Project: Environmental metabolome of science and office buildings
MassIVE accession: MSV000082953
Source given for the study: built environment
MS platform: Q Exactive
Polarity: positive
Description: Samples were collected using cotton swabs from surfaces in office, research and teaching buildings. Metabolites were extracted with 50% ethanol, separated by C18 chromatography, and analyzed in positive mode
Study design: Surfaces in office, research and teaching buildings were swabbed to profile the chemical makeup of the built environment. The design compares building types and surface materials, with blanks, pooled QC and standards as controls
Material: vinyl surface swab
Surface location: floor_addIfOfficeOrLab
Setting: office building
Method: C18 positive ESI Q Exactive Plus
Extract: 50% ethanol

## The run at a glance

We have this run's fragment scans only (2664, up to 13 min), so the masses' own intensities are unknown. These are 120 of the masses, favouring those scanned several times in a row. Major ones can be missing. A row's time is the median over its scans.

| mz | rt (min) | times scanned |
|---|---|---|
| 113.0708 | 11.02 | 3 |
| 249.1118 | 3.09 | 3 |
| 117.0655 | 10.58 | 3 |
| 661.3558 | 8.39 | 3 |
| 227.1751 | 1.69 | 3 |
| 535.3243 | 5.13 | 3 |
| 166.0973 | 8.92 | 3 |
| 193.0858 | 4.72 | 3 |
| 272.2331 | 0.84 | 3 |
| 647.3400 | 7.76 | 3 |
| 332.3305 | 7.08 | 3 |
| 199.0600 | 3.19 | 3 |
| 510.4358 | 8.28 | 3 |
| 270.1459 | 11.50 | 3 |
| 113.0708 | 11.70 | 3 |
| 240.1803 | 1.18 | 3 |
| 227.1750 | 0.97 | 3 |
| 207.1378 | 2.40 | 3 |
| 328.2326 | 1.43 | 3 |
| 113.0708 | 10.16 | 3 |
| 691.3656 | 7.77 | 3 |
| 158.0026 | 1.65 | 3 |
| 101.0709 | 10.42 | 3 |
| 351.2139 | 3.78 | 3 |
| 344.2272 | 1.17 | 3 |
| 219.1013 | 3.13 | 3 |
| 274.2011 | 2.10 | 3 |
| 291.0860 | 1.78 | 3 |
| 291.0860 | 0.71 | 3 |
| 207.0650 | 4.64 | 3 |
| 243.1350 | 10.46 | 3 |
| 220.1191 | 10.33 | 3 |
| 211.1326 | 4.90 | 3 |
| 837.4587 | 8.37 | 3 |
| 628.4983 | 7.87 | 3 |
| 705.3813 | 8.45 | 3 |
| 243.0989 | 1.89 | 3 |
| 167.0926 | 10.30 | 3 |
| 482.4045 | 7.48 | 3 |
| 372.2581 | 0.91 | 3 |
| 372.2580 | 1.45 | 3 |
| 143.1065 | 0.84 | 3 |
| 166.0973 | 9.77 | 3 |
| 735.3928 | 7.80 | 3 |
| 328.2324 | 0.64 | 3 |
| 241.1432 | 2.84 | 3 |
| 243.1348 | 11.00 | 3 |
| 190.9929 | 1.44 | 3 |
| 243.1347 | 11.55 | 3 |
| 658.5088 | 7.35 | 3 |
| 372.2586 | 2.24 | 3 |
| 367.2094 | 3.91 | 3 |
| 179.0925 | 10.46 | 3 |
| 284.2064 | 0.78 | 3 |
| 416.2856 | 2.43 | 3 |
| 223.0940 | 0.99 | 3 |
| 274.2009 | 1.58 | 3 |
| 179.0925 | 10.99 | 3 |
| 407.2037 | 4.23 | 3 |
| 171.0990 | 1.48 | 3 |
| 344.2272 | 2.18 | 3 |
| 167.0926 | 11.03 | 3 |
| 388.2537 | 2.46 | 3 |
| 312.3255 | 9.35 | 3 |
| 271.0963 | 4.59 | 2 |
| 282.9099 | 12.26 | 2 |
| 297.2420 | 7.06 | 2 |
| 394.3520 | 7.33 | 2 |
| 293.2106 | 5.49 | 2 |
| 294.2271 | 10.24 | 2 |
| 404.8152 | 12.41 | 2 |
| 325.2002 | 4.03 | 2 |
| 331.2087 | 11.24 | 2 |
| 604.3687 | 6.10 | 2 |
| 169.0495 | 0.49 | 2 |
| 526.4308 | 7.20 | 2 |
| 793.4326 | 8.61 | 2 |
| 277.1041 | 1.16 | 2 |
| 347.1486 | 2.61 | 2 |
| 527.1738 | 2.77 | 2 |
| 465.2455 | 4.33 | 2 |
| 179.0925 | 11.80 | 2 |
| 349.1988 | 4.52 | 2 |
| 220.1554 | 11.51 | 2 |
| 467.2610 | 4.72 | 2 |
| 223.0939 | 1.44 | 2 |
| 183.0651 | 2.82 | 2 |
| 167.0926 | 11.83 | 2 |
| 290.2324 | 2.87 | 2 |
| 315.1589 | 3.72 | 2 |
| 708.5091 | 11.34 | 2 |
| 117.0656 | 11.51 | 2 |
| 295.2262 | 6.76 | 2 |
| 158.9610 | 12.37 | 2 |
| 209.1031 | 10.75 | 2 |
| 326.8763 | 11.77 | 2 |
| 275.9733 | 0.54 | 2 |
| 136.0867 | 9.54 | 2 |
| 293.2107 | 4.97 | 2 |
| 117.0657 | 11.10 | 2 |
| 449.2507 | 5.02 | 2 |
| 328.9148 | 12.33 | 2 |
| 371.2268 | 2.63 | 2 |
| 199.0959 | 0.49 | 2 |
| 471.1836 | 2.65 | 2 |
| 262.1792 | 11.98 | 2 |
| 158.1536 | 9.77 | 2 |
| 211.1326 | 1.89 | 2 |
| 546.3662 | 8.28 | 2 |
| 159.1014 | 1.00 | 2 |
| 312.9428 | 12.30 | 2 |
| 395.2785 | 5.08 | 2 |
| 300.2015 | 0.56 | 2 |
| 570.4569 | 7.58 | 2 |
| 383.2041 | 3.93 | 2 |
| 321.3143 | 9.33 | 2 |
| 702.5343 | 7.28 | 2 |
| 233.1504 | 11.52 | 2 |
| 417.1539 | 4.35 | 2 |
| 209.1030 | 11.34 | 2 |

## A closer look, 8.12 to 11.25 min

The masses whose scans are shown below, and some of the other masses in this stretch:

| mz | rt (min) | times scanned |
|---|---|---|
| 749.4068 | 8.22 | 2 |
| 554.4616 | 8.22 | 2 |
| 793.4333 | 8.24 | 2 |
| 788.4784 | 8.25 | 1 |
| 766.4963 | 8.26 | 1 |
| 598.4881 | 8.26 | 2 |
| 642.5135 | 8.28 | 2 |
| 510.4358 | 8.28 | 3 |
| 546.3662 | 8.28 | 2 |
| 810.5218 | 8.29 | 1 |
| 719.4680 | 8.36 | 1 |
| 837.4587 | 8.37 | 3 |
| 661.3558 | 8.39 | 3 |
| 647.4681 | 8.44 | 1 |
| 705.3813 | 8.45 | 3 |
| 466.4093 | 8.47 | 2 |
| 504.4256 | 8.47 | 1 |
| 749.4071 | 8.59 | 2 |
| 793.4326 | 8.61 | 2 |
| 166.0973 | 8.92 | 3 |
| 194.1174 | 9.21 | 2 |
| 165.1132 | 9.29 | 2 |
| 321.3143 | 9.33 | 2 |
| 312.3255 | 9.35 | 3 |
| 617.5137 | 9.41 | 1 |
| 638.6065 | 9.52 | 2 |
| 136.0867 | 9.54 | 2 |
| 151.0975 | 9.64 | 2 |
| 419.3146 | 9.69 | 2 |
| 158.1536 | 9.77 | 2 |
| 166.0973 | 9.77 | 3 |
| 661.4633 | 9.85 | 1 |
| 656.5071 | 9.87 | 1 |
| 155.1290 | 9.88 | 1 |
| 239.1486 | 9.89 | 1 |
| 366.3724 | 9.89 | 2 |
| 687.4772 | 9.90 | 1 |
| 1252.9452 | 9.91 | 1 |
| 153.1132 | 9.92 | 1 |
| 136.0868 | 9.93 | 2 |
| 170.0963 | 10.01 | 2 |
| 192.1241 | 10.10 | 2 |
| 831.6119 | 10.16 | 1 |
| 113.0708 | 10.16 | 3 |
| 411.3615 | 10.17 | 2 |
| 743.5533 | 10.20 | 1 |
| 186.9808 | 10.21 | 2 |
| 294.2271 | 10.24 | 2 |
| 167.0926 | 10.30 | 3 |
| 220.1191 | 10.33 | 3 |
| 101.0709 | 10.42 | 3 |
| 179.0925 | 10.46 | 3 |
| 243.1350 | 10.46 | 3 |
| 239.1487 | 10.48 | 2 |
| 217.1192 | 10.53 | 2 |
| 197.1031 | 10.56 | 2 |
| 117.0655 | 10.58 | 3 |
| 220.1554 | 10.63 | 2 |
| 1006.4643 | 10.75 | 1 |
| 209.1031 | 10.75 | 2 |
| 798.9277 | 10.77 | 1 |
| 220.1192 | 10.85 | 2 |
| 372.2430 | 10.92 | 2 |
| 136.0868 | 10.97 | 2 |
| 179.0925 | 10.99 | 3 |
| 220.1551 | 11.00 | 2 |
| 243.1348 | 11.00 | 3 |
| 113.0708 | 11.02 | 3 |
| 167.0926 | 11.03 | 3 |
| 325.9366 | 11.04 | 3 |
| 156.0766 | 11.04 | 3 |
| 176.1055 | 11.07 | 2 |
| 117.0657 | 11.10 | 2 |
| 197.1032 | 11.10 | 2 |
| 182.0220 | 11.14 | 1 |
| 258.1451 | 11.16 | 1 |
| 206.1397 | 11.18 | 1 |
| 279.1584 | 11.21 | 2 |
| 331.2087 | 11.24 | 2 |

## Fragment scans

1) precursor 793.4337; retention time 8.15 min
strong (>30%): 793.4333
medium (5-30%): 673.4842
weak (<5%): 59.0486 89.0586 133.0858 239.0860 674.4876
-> Fragments with one fitting formula: 133.0858 C6H13O3+, 59.0486 C3H7O+. Formula: undetermined. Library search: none.

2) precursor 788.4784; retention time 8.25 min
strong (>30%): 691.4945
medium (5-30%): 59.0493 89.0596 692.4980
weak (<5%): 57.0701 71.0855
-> Fragments with one fitting formula: 89.0596 C4H9O2+, 59.0493 C3H7O+. Formula: undetermined. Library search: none.

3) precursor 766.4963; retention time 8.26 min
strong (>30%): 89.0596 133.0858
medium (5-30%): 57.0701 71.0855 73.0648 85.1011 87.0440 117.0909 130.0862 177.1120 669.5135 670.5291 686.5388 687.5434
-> Precursor loses SO3 to 686.5388. Fragments with one fitting formula: 133.0858 C6H13O3+, 130.0862 C6H12NO2+, 117.0909 C6H13O2+, 89.0596 C4H9O2+, 87.0440 C4H7O2+, 85.1011 C6H13+, 73.0648 C4H9O+, 71.0855 C5H11+, 57.0701 C4H9+. Commonly read as 133.0858 (polyethylene glycol unit), 89.0596 (polyethylene glycol unit), though other structures fit. Formula: undetermined. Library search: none.

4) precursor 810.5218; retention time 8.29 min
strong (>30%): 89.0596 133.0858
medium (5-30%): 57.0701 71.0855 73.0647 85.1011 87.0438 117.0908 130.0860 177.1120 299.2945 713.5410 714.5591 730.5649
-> Precursor loses SO3 to 730.5649. Fragments with one fitting formula: 133.0858 C6H13O3+, 130.0860 C6H12NO2+, 117.0908 C6H13O2+, 89.0596 C4H9O2+, 87.0438 C4H7O2+, 85.1011 C6H13+, 73.0647 C4H9O+, 71.0855 C5H11+, 57.0701 C4H9+. Commonly read as 133.0858 (polyethylene glycol unit), 89.0596 (polyethylene glycol unit), though other structures fit. Formula: undetermined. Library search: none.

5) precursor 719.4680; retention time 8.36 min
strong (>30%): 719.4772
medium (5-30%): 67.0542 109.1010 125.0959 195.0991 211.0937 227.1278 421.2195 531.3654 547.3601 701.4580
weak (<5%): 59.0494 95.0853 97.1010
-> Precursor loses H2O to 701.4580. Fragments with one fitting formula: 125.0959 C8H13O+, 109.1010 C8H13+, 97.1010 C7H13+, 95.0853 C7H11+, 67.0542 C5H7+, 59.0494 C3H7O+. Formula: undetermined. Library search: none.

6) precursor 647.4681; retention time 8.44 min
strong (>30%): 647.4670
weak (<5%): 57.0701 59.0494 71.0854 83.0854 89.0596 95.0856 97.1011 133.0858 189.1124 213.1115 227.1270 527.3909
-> Fragments with one fitting formula: 133.0858 C6H13O3+, 97.1011 C7H13+, 95.0856 C7H11+, 89.0596 C4H9O2+, 83.0854 C6H11+, 71.0854 C5H11+, 59.0494 C3H7O+, 57.0701 C4H9+. Commonly read as 133.0858 (polyethylene glycol unit), 89.0596 (polyethylene glycol unit), though other structures fit. Formula: undetermined. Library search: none.

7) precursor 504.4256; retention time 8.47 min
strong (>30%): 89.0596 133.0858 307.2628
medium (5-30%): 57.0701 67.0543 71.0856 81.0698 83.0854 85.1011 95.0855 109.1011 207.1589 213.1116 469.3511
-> Fragments with one fitting formula: 133.0858 C6H13O3+, 109.1011 C8H13+, 95.0855 C7H11+, 89.0596 C4H9O2+, 85.1011 C6H13+, 83.0854 C6H11+, 81.0698 C6H9+, 71.0856 C5H11+, 67.0543 C5H7+, 57.0701 C4H9+. Commonly read as 133.0858 (polyethylene glycol unit), 89.0596 (polyethylene glycol unit), though other structures fit. Tentative formulas, best first: C28H58NO6+, score 0.29. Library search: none.

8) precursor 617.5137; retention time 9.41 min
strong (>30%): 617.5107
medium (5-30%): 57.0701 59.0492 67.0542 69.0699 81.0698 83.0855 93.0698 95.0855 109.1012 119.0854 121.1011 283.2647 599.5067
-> Level 3: related to DG 36:2, with -H4 (-4.0313 Da). Likely C39H68O5, observed as [M+H]+. Treat the relationship as a lead only.
Peak formulas, by exact mass: 617.5107 = precursor | 121.1011 = C9H13+ | 119.0854 = C9H11+ | 109.1012 = C8H13+ | 95.0855 = C7H11+ | 93.0698 = C7H9+ | 83.0855 = C6H11+ | 81.0698 = C6H9+ | 69.0699 = C5H9+ | 67.0542 = C5H7+ | 57.0701 = C4H9+

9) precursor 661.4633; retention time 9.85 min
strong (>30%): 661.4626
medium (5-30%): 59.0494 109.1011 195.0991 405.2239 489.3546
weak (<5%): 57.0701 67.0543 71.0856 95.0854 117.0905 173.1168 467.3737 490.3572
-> Tentative composition C37H66NaO8+.
Peak formulas, by exact mass: 661.4626 = precursor | 489.3546 = C28H50NaO5+ (loss of C9H16O3) | 467.3737 = C28H51O5+ (loss of C9H15NaO3) | 405.2239 = C21H34NaO6+ | 195.0991 = C9H16NaO3+ | 173.1168 = C9H17O3+ | 117.0905 = C6H13O2+ | 109.1011 = C8H13+ | 95.0854 = C7H11+ | 71.0856 = C5H11+ | 67.0543 = C5H7+ | 59.0494 = C3H7O+ | 57.0701 = C4H9+

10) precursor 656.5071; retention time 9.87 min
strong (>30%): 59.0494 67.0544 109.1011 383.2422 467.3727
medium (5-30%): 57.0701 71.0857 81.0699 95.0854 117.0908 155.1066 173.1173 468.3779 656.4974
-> C37H70NO8+; most likely C37H66O8 as [M+NH4]+. No structure assigned. Estimated probability 0.92. Likely class: Glycerolipids.
Peak formulas, by exact mass: 467.3727 = C28H51O5+ (loss of C9H19NO3) | 383.2422 = C21H35O6+ | 173.1173 = C9H17O3+ | 155.1066 = C9H15O2+ | 117.0908 = C6H13O2+ | 109.1011 = C8H13+ | 95.0854 = C7H11+ | 81.0699 = C6H9+ | 71.0857 = C5H11+ | 67.0544 = C5H7+ | 59.0494 = C3H7O+ | 57.0701 = C4H9+

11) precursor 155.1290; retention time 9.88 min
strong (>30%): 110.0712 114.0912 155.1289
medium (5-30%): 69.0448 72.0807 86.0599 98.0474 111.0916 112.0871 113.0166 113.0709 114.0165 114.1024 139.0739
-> Composition C7H15N4+; not identified further.

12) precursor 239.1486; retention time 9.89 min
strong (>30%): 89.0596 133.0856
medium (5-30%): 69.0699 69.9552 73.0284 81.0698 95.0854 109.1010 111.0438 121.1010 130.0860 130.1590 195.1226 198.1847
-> Likely pentaethylene glycol, OCCOCCOCCOCCOCCO (C10H22O6, [M+H]+). Estimated probability 0.76.
Peak formulas, by exact mass: 195.1226 = C8H19O5+ (loss of C2H4O) | 133.0856 = C6H13O3+ (loss of C4H10O3) | 121.1010 = C9H13+ | 111.0438 = C6H7O2+ | 109.1010 = C8H13+ | 95.0854 = C7H11+ | 89.0596 = C4H9O2+ (loss of C6H14O4) | 81.0698 = C6H9+ | 73.0284 = C3H5O2+ | 69.0699 = C5H9+
Chance of each structure for C10H22O6 [M+H]+: 76% pentaethylene glycol, OCCOCCOCCOCCOCCO | 24% none of these

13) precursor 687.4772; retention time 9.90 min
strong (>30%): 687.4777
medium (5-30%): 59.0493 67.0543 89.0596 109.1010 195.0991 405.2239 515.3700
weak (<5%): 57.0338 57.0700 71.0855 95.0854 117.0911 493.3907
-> Tentative composition C39H68NaO8+.
Peak formulas, by exact mass: 687.4777 = precursor | 515.3700 = C30H52NaO5+ (loss of C9H16O3) | 405.2239 = C21H34NaO6+ | 195.0991 = C9H16NaO3+ | 117.0911 = C6H13O2+ | 109.1010 = C8H13+ | 95.0854 = C7H11+ | 71.0855 = C5H11+ | 67.0543 = C5H7+ | 59.0493 = C3H7O+ | 57.0700 = C4H9+ | 57.0338 = C3H5O+

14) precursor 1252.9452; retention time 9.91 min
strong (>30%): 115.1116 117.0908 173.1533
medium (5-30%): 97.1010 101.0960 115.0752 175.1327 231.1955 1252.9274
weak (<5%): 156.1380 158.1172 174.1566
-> Fragments with one fitting formula: 173.1533 C10H21O2+, 117.0908 C6H13O2+, 115.1116 C7H15O+, 115.0752 C6H11O2+, 101.0960 C6H13O+, 97.1010 C7H13+. Formula: undetermined. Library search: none.

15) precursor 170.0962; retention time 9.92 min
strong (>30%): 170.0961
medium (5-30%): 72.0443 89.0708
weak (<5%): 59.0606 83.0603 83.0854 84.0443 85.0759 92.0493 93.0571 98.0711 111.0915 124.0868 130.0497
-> Composition C12H12N+; not identified further. Possibly formed in the source.

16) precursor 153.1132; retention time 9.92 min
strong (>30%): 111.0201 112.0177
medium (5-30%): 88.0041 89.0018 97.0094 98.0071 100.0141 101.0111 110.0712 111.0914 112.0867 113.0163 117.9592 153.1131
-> Composition C7H13N4+; not identified further. This scan alone may not settle the call. Some main peaks are unassigned, so the spectrum may be mixed.

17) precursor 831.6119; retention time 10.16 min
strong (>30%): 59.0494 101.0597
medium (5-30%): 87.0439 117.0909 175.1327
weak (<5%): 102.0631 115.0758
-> Fragments with one fitting formula: 117.0909 C6H13O2+, 101.0597 C5H9O2+, 87.0439 C4H7O2+, 59.0494 C3H7O+. Formula: undetermined. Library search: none.

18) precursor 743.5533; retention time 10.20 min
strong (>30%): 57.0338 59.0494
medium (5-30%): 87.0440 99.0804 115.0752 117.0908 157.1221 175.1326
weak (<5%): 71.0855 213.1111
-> Fragments with one fitting formula: 157.1221 C9H17O2+, 117.0908 C6H13O2+, 115.0752 C6H11O2+, 99.0804 C6H11O+, 87.0440 C4H7O2+, 59.0494 C3H7O+, 57.0338 C3H5O+. Formula: undetermined. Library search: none.

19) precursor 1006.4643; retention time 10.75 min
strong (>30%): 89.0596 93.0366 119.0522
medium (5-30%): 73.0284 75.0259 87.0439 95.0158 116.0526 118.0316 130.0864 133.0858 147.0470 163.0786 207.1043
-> Fragments with one fitting formula: 133.0858 C6H13O3+, 130.0864 C6H12NO2+, 89.0596 C4H9O2+, 87.0439 C4H7O2+, 73.0284 C3H5O2+. Commonly read as 133.0858 (polyethylene glycol unit), 89.0596 (polyethylene glycol unit), though other structures fit. Formula: undetermined. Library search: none.

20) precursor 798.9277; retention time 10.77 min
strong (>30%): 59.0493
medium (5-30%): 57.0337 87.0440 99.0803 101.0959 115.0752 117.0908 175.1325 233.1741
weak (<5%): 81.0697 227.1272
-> Fragments with one fitting formula: 117.0908 C6H13O2+, 115.0752 C6H11O2+, 101.0959 C6H13O+, 99.0803 C6H11O+, 87.0440 C4H7O2+, 59.0493 C3H7O+, 57.0337 C3H5O+. Formula: undetermined. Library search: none.

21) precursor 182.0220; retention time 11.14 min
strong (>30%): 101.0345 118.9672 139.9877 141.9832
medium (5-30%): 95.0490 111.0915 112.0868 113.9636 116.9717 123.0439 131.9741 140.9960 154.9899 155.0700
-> Fragments with one fitting formula: 101.0345 C3H5N2O2+. Formula: undetermined. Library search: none.

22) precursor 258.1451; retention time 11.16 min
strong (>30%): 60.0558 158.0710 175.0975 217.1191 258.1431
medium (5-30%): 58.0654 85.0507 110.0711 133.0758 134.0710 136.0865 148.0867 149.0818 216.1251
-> Fragments with one fitting formula: 149.0818 C7H9N4+, 136.0865 C7H10N3+, 110.0711 C5H8N3+, 58.0654 C3H8N+. Commonly read as 110.0711 (histidine immonium), though other structures fit. Formula: undetermined. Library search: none.

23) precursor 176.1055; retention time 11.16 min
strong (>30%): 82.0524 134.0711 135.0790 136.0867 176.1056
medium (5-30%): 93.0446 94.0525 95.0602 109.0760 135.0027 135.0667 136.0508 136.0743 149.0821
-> Fragments with one fitting formula: 149.0821 C7H9N4+, 136.0867 C7H10N3+, 135.0667 C6H7N4+, 134.0711 C7H8N3+, 109.0760 C6H9N2+. Formula: undetermined. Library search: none.

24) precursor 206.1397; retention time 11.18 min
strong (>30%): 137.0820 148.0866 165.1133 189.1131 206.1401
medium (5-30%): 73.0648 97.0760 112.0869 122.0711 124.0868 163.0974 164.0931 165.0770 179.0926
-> Tentative composition C10H16N5+. Estimated probability 0.88.
Peak formulas, by exact mass: 206.1401 = precursor | 189.1131 = C10H13N4+ (loss of NH3) | 165.1133 = C8H13N4+ (loss of C2H3N) | 164.0931 = C7H10N5+ (loss of C3H6) | 163.0974 = C8H11N4+ (loss of C2H5N) | 148.0866 = C8H10N3+ (loss of C2H6N2) | 137.0820 = C6H9N4+ (loss of C4H7N) | 124.0868 = C6H10N3+ (loss of C4H6N2) | 122.0711 = C6H8N3+ (loss of C4H8N2) | 112.0869 = C5H10N3+ (loss of C5H6N2) | 97.0760 = C5H9N2+ (loss of C5H7N3)

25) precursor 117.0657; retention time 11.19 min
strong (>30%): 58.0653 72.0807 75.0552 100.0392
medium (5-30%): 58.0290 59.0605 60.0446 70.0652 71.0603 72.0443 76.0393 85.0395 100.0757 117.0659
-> C4H9N2O2+; most likely C4H8N2O2 as [M+H]+. No structure assigned. Estimated probability 0.89.
Peak formulas, by exact mass: 117.0659 = precursor | 100.0392 = C4H6NO2+ (loss of NH3) | 85.0395 = C3H5N2O+ (loss of CH4O) | 76.0393 = C2H6NO2+ (loss of C2H3N) | 75.0552 = C2H7N2O+ (loss of C2H2O) | 72.0443 = C3H6NO+ (loss of CH3NO) | 71.0603 = C3H7N2+ (loss of CH2O2) | 60.0446 = C2H6NO+ (loss of C2H3NO) | 59.0605 = C2H7N2+ (loss of C2H2O2) | 58.0653 = C3H8N+ (loss of CHNO2) | 58.0290 = C2H4NO+ (loss of C2H5NO)
Chance of each structure for C4H8N2O2 [M+H]+: 13% CC(=O)NNC(C)=O | 4% N-Acetylglycinamide, CC(=O)NCC(N)=O | 83% none of these

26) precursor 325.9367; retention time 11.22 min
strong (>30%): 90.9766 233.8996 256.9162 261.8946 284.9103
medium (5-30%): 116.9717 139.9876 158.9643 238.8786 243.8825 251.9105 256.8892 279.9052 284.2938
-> Likely inorganic or metal-containing ion. Estimated probability 0.80.

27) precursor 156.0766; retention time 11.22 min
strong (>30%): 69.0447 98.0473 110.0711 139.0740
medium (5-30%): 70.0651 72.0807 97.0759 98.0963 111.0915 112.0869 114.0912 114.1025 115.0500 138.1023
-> Likely histidine, NC(Cc1c[nH]cn1)C(=O)O (C6H9N3O2, [M+H]+). Estimated probability 0.76.
Peak formulas, by exact mass: 139.0740 = C6H9N3O+• | 115.0500 = C4H7N2O2+ (loss of C2H3N) | 112.0869 = C5H10N3+ (loss of CO2) | 110.0711 = C5H8N3+ histidine immonium | 97.0759 = C5H9N2+ (loss of CHNO2) | 72.0807 = C4H10N+ (loss of C2N2O2) | 70.0651 = C4H8N+ (loss of C2H2N2O2) | 69.0447 = C3H5N2+ (loss of C3H5NO2)
Chance of each structure for C6H9N3O2 [M+H]+: 76% histidine, NC(Cc1c[nH]cn1)C(=O)O | 24% none of these

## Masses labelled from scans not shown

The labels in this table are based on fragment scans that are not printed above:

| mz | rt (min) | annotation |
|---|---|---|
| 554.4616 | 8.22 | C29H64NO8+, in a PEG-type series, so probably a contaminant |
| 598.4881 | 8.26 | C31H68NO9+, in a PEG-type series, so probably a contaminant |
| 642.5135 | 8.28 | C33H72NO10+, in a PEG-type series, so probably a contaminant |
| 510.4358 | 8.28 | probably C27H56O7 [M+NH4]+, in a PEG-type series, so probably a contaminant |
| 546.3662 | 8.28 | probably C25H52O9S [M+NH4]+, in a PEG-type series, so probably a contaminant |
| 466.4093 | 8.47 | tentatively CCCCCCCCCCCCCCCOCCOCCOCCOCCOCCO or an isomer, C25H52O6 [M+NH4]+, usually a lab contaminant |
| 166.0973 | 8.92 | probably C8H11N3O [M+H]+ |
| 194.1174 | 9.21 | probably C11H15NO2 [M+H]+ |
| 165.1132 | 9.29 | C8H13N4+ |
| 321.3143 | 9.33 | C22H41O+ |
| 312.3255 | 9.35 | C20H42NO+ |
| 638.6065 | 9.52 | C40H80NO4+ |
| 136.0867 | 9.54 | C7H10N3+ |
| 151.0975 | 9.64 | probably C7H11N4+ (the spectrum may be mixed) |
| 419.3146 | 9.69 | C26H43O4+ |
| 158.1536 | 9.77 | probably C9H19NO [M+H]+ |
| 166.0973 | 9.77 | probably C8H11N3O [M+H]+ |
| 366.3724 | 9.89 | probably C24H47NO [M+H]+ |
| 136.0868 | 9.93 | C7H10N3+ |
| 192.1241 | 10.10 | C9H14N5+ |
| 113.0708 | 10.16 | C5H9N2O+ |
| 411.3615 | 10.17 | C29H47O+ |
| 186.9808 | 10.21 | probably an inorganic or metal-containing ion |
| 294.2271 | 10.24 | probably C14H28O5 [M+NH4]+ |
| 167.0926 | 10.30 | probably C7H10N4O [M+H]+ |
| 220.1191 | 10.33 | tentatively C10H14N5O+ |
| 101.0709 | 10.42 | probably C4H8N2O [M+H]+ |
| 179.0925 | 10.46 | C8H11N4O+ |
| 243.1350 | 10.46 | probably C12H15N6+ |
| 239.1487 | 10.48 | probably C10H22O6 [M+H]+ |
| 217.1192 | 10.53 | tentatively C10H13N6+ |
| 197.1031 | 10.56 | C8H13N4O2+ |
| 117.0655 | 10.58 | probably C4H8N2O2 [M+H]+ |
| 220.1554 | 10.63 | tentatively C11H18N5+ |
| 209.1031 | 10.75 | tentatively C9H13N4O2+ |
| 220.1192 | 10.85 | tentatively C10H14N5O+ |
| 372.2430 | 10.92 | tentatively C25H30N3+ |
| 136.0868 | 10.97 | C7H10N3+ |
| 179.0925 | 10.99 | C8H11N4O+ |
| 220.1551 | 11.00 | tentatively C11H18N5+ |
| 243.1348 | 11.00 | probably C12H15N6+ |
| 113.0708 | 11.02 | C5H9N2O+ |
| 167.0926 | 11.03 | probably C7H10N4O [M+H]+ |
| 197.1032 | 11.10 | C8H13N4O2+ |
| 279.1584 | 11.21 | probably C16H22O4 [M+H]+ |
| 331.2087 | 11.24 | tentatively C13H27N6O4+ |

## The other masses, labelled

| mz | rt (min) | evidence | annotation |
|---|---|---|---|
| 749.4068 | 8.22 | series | probably an ethoxylated polymer, one of a series with steps of C2H4O |
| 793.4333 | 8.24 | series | probably an ethoxylated polymer, one of a series with steps of C2H4O |
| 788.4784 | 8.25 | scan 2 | not assigned |
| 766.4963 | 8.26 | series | probably an ethoxylated polymer, one of a series with steps of C2H4O |
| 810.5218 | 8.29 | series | probably an ethoxylated polymer, one of a series with steps of C2H4O |
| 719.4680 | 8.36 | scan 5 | not assigned |
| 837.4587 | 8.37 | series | probably an ethoxylated polymer, one of a series with steps of C2H4O |
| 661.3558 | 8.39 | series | probably an ethoxylated polymer, one of a series with steps of C2H4O |
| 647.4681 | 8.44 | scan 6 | not assigned |
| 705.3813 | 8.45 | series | probably an ethoxylated polymer, one of a series with steps of C2H4O |
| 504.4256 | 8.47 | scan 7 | not assigned |
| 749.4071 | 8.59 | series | probably an ethoxylated polymer, one of a series with steps of C2H4O |
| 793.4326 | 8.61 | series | probably an ethoxylated polymer, one of a series with steps of C2H4O |
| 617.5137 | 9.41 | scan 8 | probably C39H68O5 [M+H]+ |
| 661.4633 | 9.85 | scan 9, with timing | probably [M+Na]+ of the molecule that gives 656.5071 (C37H66O8) |
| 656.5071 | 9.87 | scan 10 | probably C37H66O8 [M+NH4]+ |
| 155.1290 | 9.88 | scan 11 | probably C7H15N4+ |
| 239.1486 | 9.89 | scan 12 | likely pentaethylene glycol, C10H22O6 [M+H]+, usually a lab contaminant |
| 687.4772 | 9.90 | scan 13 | tentatively C39H68NaO8+ |
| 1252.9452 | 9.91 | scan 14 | not assigned |
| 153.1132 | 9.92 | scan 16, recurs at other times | probably C7H13N4+ (the spectrum may be mixed) (perhaps background, or a peak's tail) |
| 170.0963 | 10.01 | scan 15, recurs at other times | probably C12H12N+ (perhaps background, or a peak's tail) |
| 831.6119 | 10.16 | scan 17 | not assigned |
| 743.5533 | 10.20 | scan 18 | not assigned |
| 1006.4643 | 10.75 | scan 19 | not assigned |
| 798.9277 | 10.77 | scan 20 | not assigned |
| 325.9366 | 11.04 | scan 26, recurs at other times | probably an inorganic or metal-containing ion (perhaps background, or a peak's tail) |
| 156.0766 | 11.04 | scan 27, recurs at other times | likely histidine, C6H9N3O2 [M+H]+ (perhaps background, or a peak's tail) |
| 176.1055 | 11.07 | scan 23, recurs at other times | not assigned (perhaps background, or a peak's tail) |
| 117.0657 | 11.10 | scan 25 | probably C4H8N2O2 [M+H]+ |
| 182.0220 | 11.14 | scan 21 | not assigned |
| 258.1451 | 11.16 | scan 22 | not assigned |
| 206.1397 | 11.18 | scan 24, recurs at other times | tentatively C10H16N5+ (perhaps background, or a peak's tail) |

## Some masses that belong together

- At 9.87 min, 2 masses probably come from one molecule, C37H66O8: 656.5071 [M+NH4]+ and 661.4633 [M+Na]+.